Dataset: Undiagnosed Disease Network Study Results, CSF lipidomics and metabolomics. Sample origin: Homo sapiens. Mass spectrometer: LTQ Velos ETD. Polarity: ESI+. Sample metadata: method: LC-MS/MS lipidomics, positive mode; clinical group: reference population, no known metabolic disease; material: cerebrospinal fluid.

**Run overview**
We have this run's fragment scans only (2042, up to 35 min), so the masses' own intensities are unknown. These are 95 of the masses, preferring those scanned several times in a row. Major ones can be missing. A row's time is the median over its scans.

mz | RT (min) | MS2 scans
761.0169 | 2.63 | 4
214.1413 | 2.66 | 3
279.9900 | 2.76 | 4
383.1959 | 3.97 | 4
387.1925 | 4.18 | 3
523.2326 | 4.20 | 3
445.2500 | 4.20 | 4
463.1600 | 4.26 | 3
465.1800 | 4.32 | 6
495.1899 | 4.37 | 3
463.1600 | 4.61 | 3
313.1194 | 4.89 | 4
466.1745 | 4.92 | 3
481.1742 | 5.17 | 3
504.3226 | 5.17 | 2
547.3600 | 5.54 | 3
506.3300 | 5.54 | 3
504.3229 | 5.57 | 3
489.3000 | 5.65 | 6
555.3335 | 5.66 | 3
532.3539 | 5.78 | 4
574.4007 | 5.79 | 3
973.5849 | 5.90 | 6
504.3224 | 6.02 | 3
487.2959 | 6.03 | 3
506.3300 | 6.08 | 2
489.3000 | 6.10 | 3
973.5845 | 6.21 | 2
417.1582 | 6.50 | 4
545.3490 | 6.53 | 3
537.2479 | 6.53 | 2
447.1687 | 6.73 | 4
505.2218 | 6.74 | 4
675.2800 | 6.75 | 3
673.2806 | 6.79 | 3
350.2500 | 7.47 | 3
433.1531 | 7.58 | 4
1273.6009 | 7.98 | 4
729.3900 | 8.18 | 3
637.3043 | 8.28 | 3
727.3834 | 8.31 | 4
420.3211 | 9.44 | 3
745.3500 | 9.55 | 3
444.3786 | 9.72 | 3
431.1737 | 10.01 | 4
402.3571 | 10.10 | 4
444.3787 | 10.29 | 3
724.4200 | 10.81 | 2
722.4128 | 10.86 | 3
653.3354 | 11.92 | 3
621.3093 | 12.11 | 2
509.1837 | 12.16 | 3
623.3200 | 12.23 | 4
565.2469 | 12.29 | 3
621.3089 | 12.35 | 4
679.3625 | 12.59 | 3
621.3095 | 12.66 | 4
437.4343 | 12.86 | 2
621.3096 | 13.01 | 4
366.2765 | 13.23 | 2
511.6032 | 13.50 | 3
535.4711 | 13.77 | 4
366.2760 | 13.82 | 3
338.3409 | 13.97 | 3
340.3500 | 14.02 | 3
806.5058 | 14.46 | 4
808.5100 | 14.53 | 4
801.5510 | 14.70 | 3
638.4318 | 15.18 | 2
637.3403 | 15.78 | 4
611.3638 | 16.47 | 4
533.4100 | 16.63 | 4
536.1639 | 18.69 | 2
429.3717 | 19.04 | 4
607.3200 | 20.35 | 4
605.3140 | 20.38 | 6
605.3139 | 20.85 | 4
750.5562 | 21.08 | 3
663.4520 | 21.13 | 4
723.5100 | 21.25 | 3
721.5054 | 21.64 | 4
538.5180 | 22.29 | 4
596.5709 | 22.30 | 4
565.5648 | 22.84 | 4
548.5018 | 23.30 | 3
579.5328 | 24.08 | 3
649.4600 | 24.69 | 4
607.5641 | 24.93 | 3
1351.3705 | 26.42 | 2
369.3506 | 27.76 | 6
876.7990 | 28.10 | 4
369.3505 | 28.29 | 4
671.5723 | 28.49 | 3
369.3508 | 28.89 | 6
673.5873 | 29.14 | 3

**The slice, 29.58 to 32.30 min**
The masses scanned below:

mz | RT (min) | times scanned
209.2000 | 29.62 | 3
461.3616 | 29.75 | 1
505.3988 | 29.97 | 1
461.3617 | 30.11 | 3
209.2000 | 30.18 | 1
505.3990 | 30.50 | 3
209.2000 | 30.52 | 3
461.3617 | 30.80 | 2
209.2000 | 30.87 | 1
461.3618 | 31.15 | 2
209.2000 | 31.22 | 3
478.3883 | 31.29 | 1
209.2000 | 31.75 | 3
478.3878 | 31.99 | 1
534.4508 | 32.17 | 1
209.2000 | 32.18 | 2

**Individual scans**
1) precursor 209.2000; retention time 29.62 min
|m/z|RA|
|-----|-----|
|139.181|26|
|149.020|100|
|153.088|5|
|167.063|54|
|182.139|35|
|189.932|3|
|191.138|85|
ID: Tentative composition C13H25N2+. This scan alone may not settle the call. Much of the strong signal is not assigned to this ion.

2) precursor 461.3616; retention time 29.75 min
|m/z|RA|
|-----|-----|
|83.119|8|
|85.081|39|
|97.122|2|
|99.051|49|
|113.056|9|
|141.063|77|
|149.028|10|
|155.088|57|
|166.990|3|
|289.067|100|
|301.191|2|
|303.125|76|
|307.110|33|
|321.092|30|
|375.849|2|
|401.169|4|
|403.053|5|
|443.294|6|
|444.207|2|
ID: Tentative composition C29H49O4+. This ion alone may not settle the call. Much of the strong signal is not assigned to this ion.

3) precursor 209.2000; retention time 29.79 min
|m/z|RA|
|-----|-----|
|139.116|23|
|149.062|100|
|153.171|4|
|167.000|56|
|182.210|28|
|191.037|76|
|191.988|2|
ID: Tentative composition C13H25N2+. This scan alone may not settle the call. Much of the strong signal is not assigned to this ion.

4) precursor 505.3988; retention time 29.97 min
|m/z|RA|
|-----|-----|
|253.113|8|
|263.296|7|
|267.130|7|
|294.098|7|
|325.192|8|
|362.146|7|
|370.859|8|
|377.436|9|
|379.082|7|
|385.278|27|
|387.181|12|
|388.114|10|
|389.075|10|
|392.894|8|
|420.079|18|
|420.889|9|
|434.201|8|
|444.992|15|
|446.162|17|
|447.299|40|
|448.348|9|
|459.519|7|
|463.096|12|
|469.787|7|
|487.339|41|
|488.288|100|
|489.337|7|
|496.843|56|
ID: Tentative composition C30H53N2O4+. This scan alone may not settle the call. Much of the strong signal is not assigned to this ion.

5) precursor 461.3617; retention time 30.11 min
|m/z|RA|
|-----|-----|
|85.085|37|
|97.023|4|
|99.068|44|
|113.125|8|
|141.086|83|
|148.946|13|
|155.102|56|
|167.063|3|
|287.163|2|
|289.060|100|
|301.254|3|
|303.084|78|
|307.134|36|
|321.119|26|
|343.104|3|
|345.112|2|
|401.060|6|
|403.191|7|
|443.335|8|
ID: Tentative composition C29H49O4+. This ion alone may not settle the call. Much of the strong signal is not assigned to this ion.

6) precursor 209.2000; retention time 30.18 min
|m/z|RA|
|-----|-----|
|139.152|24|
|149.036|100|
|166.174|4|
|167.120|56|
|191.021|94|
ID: Reads as siloxane background ion. This scan alone may not settle the call.

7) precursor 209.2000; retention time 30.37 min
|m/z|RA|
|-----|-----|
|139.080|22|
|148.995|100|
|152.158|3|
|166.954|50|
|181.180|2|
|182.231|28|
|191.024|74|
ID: Reads as siloxane background ion. This scan alone may not settle the call.

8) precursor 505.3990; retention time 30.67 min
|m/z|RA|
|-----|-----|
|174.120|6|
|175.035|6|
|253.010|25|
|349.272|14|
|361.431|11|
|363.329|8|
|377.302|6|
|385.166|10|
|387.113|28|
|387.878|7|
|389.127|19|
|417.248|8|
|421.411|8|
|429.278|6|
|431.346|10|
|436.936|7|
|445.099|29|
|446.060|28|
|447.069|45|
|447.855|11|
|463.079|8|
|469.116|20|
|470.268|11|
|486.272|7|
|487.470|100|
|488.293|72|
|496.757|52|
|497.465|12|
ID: Tentative composition C30H53N2O4+. This scan alone may not settle the call. Much of the strong signal is not assigned to this ion.

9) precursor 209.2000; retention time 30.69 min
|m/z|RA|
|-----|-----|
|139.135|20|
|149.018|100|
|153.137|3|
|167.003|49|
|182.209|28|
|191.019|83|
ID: Reads as siloxane background ion. This scan alone may not settle the call.

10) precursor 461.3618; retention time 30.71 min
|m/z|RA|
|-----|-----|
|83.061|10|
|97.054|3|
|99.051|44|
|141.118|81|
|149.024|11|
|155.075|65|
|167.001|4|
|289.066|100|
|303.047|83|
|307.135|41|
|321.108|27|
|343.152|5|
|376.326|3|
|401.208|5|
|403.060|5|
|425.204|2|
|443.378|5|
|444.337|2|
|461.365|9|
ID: Tentative composition C29H49O4+. This ion alone may not settle the call. Much of the strong signal is not assigned to this ion.

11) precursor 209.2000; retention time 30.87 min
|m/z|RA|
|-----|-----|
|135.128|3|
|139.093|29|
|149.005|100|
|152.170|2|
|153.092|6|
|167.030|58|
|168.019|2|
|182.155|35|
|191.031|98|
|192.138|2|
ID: Reads as siloxane background ion. This scan alone may not settle the call.

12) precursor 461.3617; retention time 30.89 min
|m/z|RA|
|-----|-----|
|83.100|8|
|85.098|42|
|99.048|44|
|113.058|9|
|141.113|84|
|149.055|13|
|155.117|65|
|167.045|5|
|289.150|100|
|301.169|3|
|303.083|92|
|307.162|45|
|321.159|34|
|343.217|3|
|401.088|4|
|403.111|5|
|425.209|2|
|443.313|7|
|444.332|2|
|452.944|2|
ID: Tentative composition C29H49O4+. This ion alone may not settle the call. Much of the strong signal is not assigned to this ion.

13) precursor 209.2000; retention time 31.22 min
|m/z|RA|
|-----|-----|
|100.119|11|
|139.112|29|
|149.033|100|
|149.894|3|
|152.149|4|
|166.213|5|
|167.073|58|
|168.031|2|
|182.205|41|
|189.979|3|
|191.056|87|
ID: Reads as siloxane background ion. This scan alone may not settle the call.

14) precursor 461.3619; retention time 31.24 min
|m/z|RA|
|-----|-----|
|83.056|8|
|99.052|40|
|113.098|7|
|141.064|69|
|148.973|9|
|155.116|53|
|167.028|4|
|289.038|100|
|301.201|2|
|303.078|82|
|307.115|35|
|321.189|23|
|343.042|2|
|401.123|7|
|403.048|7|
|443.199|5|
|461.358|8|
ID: Tentative composition C29H49O4+. This ion alone may not settle the call. Much of the strong signal is not assigned to this ion.

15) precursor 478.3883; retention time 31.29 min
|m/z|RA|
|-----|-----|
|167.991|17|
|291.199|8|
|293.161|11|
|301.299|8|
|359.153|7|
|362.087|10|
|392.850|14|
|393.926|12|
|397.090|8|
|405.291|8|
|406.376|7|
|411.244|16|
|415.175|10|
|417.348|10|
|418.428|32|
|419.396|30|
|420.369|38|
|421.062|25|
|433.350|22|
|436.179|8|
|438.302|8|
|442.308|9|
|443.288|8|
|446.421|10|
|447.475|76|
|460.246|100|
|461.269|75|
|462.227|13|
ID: Tentative composition C29H52NO4+. This scan alone may not settle the call. Much of the strong signal is not assigned to this ion.

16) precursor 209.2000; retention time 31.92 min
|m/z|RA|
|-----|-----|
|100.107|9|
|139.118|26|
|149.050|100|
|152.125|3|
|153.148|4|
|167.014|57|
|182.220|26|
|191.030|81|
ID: Tentative composition C13H25N2+. This scan alone may not settle the call. Much of the strong signal is not assigned to this ion.

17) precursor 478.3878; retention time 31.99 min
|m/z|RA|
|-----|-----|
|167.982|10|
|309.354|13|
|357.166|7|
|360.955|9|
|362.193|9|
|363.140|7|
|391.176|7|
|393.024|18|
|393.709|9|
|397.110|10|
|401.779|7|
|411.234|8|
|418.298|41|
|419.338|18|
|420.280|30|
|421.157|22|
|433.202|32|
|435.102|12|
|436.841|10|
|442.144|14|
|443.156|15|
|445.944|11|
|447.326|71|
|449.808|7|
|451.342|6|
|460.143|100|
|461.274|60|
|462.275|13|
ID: Tentative composition C29H52NO4+. This scan alone may not settle the call. Much of the strong signal is not assigned to this ion.

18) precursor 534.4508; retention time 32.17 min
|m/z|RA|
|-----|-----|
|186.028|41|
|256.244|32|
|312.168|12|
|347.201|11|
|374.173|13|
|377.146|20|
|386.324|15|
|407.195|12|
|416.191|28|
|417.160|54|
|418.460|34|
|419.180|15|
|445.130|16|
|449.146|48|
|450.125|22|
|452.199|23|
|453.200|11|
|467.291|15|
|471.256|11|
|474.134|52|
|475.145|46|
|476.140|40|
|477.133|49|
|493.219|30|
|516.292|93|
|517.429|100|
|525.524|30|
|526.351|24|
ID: Tentative composition C33H60NO4+.

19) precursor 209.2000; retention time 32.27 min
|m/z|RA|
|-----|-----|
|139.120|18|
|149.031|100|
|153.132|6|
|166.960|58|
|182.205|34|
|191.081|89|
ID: Tentative composition C13H25N2+. This scan alone may not settle the call. Much of the strong signal is not assigned to this ion.

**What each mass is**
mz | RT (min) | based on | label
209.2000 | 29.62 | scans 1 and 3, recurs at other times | tentatively C13H25N2+ (the spectrum may be mixed) (perhaps background, or a peak's tail)
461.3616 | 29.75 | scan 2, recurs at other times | tentatively C29H49O4+ (the spectrum may be mixed) (perhaps background, or a peak's tail)
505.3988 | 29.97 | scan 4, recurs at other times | tentatively C30H53N2O4+ (the spectrum may be mixed) (perhaps background, or a peak's tail)
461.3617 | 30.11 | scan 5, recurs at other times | tentatively C29H49O4+ (the spectrum may be mixed) (perhaps background, or a peak's tail)
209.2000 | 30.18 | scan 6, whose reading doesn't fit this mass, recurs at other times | unassigned (perhaps background, or a peak's tail)
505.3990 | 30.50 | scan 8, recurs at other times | tentatively C30H53N2O4+ (the spectrum may be mixed) (perhaps background, or a peak's tail)
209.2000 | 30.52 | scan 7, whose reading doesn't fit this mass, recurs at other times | unassigned (perhaps background, or a peak's tail)
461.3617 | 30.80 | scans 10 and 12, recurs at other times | tentatively C29H49O4+ (the spectrum may be mixed) (perhaps background, or a peak's tail)
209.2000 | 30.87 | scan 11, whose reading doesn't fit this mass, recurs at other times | unassigned (perhaps background, or a peak's tail)
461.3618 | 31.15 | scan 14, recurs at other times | tentatively C29H49O4+ (the spectrum may be mixed) (perhaps background, or a peak's tail)
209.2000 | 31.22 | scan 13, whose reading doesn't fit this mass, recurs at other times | unassigned (perhaps background, or a peak's tail)
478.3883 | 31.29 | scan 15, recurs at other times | tentatively C29H52NO4+ (the spectrum may be mixed) (perhaps background, or a peak's tail)
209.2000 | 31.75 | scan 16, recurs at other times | tentatively C13H25N2+ (the spectrum may be mixed) (perhaps background, or a peak's tail)
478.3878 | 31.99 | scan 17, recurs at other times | tentatively C29H52NO4+ (the spectrum may be mixed) (perhaps background, or a peak's tail)
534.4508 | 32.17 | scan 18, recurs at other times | tentatively C33H60NO4+ (perhaps background, or a peak's tail)
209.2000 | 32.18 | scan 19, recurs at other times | tentatively C13H25N2+ (the spectrum may be mixed) (perhaps background, or a peak's tail)